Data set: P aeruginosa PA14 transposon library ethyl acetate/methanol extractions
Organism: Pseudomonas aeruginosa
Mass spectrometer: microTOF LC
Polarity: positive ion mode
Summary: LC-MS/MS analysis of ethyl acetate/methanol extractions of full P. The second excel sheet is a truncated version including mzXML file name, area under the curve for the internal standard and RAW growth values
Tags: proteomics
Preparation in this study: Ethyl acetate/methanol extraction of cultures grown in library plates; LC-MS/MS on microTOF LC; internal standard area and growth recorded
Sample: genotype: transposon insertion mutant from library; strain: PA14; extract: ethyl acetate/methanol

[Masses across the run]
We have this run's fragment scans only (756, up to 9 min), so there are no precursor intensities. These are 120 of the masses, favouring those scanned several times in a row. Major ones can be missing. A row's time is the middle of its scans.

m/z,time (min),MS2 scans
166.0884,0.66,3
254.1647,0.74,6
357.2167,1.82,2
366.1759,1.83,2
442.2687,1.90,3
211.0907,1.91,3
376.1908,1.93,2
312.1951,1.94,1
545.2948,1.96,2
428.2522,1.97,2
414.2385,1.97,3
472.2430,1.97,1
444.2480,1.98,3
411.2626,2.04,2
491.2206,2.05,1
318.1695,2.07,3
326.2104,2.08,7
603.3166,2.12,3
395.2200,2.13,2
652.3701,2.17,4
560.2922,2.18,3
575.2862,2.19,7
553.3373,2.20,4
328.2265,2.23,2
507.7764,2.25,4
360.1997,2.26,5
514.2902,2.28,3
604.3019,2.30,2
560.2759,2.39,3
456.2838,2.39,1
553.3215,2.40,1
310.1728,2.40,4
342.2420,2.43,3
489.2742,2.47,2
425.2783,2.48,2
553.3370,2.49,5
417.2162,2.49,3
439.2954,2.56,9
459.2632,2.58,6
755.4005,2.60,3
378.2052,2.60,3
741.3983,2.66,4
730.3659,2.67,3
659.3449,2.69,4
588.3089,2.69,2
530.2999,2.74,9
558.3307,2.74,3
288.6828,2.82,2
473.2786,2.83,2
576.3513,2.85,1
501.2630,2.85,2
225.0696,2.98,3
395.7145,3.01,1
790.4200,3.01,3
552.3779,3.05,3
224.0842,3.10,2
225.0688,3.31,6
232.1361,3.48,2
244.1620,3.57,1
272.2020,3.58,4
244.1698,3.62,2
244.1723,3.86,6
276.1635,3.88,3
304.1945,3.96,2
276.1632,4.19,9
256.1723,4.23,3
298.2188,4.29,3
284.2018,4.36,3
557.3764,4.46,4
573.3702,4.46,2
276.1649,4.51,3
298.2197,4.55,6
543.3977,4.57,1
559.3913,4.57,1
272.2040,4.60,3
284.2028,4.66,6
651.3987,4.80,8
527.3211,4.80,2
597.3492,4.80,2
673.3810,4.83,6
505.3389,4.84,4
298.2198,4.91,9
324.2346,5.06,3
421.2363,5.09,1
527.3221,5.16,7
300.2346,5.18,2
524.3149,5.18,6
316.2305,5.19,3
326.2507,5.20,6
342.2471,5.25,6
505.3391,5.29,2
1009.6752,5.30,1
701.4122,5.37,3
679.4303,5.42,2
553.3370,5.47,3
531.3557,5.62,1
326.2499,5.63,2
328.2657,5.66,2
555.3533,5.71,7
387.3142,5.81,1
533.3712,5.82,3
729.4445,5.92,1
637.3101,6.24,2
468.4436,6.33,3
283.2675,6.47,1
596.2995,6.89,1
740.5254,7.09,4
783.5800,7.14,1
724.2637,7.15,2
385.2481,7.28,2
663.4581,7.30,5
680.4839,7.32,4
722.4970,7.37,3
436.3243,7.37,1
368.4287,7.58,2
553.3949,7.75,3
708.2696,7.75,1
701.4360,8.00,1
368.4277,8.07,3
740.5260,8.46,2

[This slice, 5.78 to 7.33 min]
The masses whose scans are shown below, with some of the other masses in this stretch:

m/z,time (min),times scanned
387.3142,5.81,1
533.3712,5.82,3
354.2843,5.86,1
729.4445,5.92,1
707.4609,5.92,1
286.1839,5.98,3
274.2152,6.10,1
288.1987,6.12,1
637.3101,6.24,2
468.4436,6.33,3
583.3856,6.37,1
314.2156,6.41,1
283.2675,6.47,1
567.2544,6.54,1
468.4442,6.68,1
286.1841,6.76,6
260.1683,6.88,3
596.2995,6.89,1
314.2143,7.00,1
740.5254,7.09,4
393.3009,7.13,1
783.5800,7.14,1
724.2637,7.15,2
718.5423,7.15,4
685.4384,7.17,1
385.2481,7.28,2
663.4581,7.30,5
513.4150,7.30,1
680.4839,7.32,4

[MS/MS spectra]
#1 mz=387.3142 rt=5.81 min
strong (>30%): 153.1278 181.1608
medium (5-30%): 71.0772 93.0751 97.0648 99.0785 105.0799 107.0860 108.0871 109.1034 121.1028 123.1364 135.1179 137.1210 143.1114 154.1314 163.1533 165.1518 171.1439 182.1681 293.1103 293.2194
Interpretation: Tentatively 3-(10-hydroxydecanoyloxy)dodecanoic acid, CCCCCCCCCC(CC(=O)O)OC(=O)CCCCCCCCCO or a related isomer (C22H42O5, [M+H]+). Estimated probability 0.50.
Fragment ions: 97.0648 = C6H9O+; 107.0860 = C8H11+; 121.1028 = C9H13+; 135.1179 = C10H15+; 153.1278 = C10H17O+; 181.1608 = C12H21O+

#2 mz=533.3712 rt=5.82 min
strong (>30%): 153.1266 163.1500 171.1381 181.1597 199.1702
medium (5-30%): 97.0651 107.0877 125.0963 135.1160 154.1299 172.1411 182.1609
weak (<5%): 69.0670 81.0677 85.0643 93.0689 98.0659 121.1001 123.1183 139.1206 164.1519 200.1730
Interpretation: Tentatively CCCCCCCCCC(CC(=O)OC(CCCCCCC)CC(=O)O)OC1OC(C)C(O)C(O)C1O or a related isomer (C28H52O9, [M+H]+). Estimated probability 0.52. Likely class: Fatty Acyls.
Candidates for C28H52O9 [M+H]+, with the chance of each: 0.26 CCCCCCCCCC(CC(=O)OC(CCCCCCC)CC(=O)O)OC1OC(C)C(O)C(O)C1O; 0.18 CCCCCCCCCC(CC(=O)O)OC(=O)CC(CCCCCCC)OC1OC(C)C(O)C(O)C1O; 0.56 none of these
Fragment ions: 93.0689 = C7H9+; 97.0651 = C6H9O+; 121.1001 = C9H13+; 125.0963 = C8H13O+; 135.1160 = C10H15+; 153.1266 = C10H17O+; 163.1500 = C12H19+; 171.1381 = C10H19O2+; 181.1597 = C12H21O+; 199.1702 = C12H23O2+

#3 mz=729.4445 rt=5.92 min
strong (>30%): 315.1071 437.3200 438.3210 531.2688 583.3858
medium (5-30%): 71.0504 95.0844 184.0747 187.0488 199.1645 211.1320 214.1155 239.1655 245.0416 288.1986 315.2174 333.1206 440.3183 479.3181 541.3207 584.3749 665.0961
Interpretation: C36H66NaO13+; most likely C36H66O13 as [M+Na]+. No structure assigned. This scan alone may not settle the call. Estimated probability 0.79.
Candidates for C36H66O13 [M+Na]+, with the chance of each: 0.14 CCCCCCCCCCCC(CC(=O)OC(CCCCCCC)CC(=O)O)OC1OC(C)C(O)C(O)C1OC1OC(C)C(O)C(O)C1O (in silico); 0.86 none of these
Fragment ions: 71.0504 = C4H7O+; 239.1655 = C14H23O3+; 333.1206 = C14H21O9+; 437.3200 = C24H46NaO5+; 479.3181 = C24H47O9+; 541.3207 = C25H49O12+

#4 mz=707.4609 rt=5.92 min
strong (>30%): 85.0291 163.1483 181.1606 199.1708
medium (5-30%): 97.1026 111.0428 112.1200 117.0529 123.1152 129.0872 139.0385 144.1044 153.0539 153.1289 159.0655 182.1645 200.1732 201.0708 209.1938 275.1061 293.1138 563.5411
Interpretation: Comes out with scan 3, and the two masses fit one molecule, C36H66O13, as [M+Na]+ there and [M+H]+ here. So this ion is probably C36H67O13+.
Candidates for C36H66O13 [M+H]+, with the chance of each: 0.13 CCCCCCCCCC(CC(=O)O)OC(=O)CC(CCCCCCCCC)OC1OC(C)C(O)C(O)C1OC1OC(C)C(O)C(O)C1O; 0.87 none of these
Fragment ions: 85.0291 = C4H5O2+; 97.1026 = C7H13+; 111.0428 = C6H7O2+; 117.0529 = C5H9O3+; 123.1152 = C9H15+; 139.0385 = C7H7O3+; 153.0539 = C8H9O3+; 153.1289 = C10H17O+; 159.0655 = C7H11O4+; 163.1483 = C12H19+; 181.1606 = C12H21O+; 199.1708 = C12H23O2+; 201.0708 = C16H9+; 275.1061 = C19H15O2+; 293.1138 = C19H17O3+

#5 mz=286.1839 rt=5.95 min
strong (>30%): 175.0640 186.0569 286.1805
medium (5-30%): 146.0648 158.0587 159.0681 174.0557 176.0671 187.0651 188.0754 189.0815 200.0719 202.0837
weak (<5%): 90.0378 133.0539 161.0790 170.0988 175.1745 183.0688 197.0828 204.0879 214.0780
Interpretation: Best ion formula, uncertain: C18H24NO2+. This scan alone may not settle the call. Estimated probability 0.53.
Candidates for C18H23NO2 [M+H]+, with the chance of each: 0.14 1-hydroxy-2-(non-1-en-1-yl)quinolin-4-one, CCCCCCCC=Cc1cc(=O)c2ccccc2n1O; 0.05 CCCCCCCC=Cc1[nH]c2ccccc2c(=O)c1O (in silico); 0.81 none of these
Fragment ions: 158.0587 = C10H8NO+; 174.0557 = C10H8NO2+; 186.0569 = C11H8NO2+; 200.0719 = C12H10NO2+; 286.1805 = precursor

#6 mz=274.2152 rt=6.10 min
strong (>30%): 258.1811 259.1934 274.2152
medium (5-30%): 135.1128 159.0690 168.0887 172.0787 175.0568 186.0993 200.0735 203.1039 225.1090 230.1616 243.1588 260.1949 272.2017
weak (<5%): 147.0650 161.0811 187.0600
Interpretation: The ion is C18H28NO+. This scan alone may not settle the call.

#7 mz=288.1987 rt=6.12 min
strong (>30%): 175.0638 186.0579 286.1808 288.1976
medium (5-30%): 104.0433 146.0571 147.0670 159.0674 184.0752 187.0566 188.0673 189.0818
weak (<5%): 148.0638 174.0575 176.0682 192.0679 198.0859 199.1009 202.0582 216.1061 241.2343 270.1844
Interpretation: Best ion formula, uncertain: C18H26NO2+. This scan alone may not settle the call.

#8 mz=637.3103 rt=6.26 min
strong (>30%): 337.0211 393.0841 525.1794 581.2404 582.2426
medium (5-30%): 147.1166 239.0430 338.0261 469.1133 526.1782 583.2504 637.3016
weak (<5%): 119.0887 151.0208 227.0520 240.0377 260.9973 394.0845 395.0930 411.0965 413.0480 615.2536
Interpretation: Best ion formula, uncertain: C33H51O8P2+. Estimated probability 0.58.
Candidates for C33H50O8P2 [M+H]+, with the chance of each: 0.47 CC(C)(C)c1ccc(OP2(=O)OCC3(CO2)COP(=O)(Oc2ccc(C(C)(C)C)cc2C(C)(C)C)OC3)c(C(C)(C)C)c1; 0.53 none of these
Fragment ions: 147.1166 = C11H15+; 239.0430 = C4H17O7P2+; 393.0841 = C15H23O8P2+; 469.1133 = C21H27O8P2+; 525.1794 = C25H35O8P2+; 581.2404 = C29H43O8P2+; 637.3016 = precursor

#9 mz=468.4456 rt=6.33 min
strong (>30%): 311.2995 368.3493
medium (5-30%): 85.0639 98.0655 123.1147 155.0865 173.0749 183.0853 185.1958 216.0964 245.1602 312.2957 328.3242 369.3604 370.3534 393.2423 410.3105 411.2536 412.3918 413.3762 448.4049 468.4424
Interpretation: Tentatively CCCCCCCCCCCCCCCCCC(=O)OCCN1C(C)(C)CC(O)CC1(C)C or a related isomer (C29H57NO3, [M+H]+). Estimated probability 0.67. Likely class: Fatty Acyls. This scan alone may not settle the call.
Fragment ions: 85.0639 = C5H9O+; 328.3242 = C20H42NO2+; 368.3493 = C23H46NO2+; 468.4424 = precursor

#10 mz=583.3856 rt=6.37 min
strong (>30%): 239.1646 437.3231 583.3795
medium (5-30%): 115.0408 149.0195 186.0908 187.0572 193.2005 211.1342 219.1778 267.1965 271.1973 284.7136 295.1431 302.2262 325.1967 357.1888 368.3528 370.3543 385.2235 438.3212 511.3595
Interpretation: C30H56NaO9+; most likely C30H56O9 as [M+Na]+. No structure assigned. Estimated probability 0.89. Likely class: Fatty Acyls. This scan alone may not settle the call.
Candidates for C30H56O9 [M+Na]+, with the chance of each: 0.40 CCCCCCCCCC(CC(=O)O)OC(=O)CC(CCCCCCCCC)OC1OC(C)C(O)C(O)C1O; 0.60 none of these
Fragment ions: 115.0408 = C5H7O3+; 149.0195 = C6H6NaO3+; 187.0572 = C6H12NaO5+; 211.1342 = C12H19O3+; 239.1646 = C14H23O3+; 267.1965 = C16H27O3+; 325.1967 = C16H30NaO5+; 437.3231 = C24H46NaO5+; 583.3795 = precursor

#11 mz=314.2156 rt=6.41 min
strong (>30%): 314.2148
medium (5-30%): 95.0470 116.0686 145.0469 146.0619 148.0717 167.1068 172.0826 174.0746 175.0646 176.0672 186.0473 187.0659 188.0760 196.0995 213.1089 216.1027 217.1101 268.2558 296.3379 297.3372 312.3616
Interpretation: Best ion formula, uncertain: C20H28NO2+. This scan alone may not settle the call.

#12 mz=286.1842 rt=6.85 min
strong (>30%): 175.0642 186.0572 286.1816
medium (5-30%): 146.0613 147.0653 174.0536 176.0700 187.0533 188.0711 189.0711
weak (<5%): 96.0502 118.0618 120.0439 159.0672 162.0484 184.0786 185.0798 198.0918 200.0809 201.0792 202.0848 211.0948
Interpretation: Probably not a sample metabolite as such: calcium adduct ion, CaC15H29NNa+. Estimated probability 0.79.

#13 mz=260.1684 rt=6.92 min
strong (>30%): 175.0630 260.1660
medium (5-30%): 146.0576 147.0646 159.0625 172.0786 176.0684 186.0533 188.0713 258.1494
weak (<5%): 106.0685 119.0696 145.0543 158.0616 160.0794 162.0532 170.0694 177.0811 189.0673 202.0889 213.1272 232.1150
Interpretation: Probably not a sample metabolite as such: calcium adduct ion, CaC15H26N+. This scan alone may not settle the call. Estimated probability 0.62.

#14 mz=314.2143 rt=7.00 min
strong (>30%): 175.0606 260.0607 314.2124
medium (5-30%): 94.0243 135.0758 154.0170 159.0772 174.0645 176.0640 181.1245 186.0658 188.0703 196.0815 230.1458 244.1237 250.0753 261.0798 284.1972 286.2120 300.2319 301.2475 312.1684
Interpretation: Best ion formula, uncertain: C20H28NO2+. This scan alone may not settle the call. Some main peaks are unassigned, so the spectrum may be mixed.

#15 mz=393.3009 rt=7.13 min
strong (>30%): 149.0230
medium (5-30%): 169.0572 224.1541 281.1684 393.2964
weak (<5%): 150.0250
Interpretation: Best ion formula, uncertain: C22H42NaO4+. This scan alone may not settle the call.

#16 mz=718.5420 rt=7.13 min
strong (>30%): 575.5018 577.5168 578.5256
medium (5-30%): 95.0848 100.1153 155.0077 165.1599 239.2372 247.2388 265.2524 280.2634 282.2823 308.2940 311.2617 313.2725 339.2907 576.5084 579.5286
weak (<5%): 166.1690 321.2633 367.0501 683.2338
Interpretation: Probably PE 34:1, C39H76NO8P, as [M+H]+. Estimated probability 0.73.
Fragment ions: 95.0848 = C7H11+; 239.2372 = C16H31O+; 265.2524 = C18H33O+; 280.2634 = C18H34NO+; 282.2823 = C18H36NO+; 308.2940 = C20H38NO+; 313.2725 = C19H37O3+; 339.2907 = C21H39O3+; 576.5084 = C33H71NO4P+; 577.5168 = C37H69O4+; 578.5256 = C33H73NO4P+

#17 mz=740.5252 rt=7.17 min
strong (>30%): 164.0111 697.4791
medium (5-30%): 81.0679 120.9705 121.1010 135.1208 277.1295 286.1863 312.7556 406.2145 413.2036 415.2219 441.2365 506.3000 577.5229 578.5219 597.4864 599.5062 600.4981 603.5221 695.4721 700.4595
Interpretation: A weak lead: PE 34:1, C39H76NO8P, [M+Na]+. This scan alone may not settle the call. Estimated probability 0.59.
Fragment ions: 121.1010 = C9H13+; 413.2036 = C19H35NaO6P+; 441.2365 = C21H39NaO6P+; 599.5062 = C37H68NaO4+; 697.4791 = C37H71NaO8P+

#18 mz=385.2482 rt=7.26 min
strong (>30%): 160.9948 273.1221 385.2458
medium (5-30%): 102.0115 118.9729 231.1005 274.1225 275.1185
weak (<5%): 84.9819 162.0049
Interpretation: C19H37N4S2+; most likely C19H36N4S2 as [M+H]+. No structure assigned. Estimated probability 0.71.
Candidates for C19H36N4S2 [M+H]+, with the chance of each: 0.10 6-(dioctylamino)-1H-1,3,5-triazine-2,4-dithione, CCCCCCCCN(CCCCCCCC)c1nc(=S)[nH]c(=S)[nH]1; 0.06 6-[bis(2-ethylhexyl)amino]-1H-1,3,5-triazine-2,4-dithione, CCCCC(CC)CN(CC(CC)CCCC)c1nc(=S)[nH]c(=S)[nH]1; 0.84 none of these
Fragment ions: 118.9729 = C2H3N2S2+; 231.1005 = C10H19N2S2+; 273.1221 = C11H21N4S2+; 385.2458 = precursor

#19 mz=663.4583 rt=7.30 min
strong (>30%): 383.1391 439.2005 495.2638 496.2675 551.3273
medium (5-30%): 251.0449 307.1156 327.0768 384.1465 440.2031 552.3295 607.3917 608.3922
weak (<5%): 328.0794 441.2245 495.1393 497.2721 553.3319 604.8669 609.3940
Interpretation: Likely Tris(2,4-di-tert-butylphenyl)phosphate, CC(C)(C)c1ccc(OP(=O)(Oc2ccc(C(C)(C)C)cc2C(C)(C)C)Oc2ccc(C(C)(C)C)cc2C(C)(C)C)c(C(C)(C)C)c1 (C42H63O4P, [M+H]+). Estimated probability 0.83. Likely class: Organic phosphoric acids and derivatives.
Candidates for C42H63O4P [M+H]+, with the chance of each: 0.83 Tris(2,4-di-tert-butylphenyl)phosphate, CC(C)(C)c1ccc(OP(=O)(Oc2ccc(C(C)(C)C)cc2C(C)(C)C)Oc2ccc(C(C)(C)C)cc2C(C)(C)C)c(C(C)(C)C)c1; 0.17 none of these
Fragment ions: 251.0449 = C12H12O4P+; 383.1391 = C22H24O4P+; 439.2005 = C26H32O4P+; 495.2638 = C30H40O4P+; 551.3273 = C34H48O4P+; 607.3917 = C38H56O4P+

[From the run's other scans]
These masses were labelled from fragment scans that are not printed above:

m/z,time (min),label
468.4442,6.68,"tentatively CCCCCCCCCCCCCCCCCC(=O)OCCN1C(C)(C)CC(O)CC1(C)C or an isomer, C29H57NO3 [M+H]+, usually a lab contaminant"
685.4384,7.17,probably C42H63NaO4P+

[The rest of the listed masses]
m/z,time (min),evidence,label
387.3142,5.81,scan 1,"tentatively 3-(10-hydroxydecanoyloxy)dodecanoic acid or an isomer, C22H42O5 [M+H]+"
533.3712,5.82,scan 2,"tentatively CCCCCCCCCC(CC(=O)OC(CCCCCCC)CC(=O)O)OC1OC(C)C(O)C(O)C1O or an isomer, C28H52O9 [M+H]+"
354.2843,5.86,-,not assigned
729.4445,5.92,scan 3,probably C36H66O13 [M+Na]+
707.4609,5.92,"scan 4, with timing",probably [M+H]+ of the molecule that gives 729.4445 (C36H66O13)
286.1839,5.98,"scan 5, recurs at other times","tentatively C18H24NO2+ (perhaps background, or a peak's tail)"
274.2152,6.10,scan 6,probably C18H28NO+
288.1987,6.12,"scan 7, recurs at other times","tentatively C18H26NO2+ (perhaps background, or a peak's tail)"
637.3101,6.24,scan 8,tentatively C33H51O8P2+
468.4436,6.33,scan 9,"tentatively CCCCCCCCCCCCCCCCCC(=O)OCCN1C(C)(C)CC(O)CC1(C)C or an isomer, C29H57NO3 [M+H]+, usually a lab contaminant"
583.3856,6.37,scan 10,probably C30H56O9 [M+Na]+
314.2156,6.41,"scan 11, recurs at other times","tentatively C20H28NO2+ (perhaps background, or a peak's tail)"
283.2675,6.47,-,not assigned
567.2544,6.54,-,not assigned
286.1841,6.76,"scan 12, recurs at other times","probably a calcium adduct ion (perhaps background, or a peak's tail)"
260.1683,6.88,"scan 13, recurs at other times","probably a calcium adduct ion (perhaps background, or a peak's tail)"
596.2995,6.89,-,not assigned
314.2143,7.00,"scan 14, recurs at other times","tentatively C20H28NO2+ (the spectrum may be mixed) (perhaps background, or a peak's tail)"
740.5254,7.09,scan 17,"tentatively PE 34:1, C39H76NO8P [M+Na]+"
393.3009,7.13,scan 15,tentatively C22H42NaO4+
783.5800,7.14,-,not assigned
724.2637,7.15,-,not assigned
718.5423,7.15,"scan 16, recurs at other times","likely PE 34:1, C39H76NO8P [M+H]+ (perhaps background, or a peak's tail)"
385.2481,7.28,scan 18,probably C19H36N4S2 [M+H]+
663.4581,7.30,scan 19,"likely Tris(2,4-di-tert-butylphenyl)phosphate, C42H63O4P [M+H]+, usually a lab contaminant"
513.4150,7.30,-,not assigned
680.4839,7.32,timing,"probably [M+NH4]+ of the molecule that gives 663.4581 (likely Tris(2,4-di-tert-butylphenyl)phosphate), usually a lab contaminant"

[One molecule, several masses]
- At 5.92 min, 2 masses probably come from one molecule, C36H66O13: 729.4445 [M+Na]+ and 707.4609 [M+H]+.
- At 7.30 min, 2 masses probably come from one molecule, likely Tris(2,4-di-tert-butylphenyl)phosphate (C42H63O4P), usually a lab contaminant: 663.4581 [M+H]+ and 680.4839 [M+NH4]+.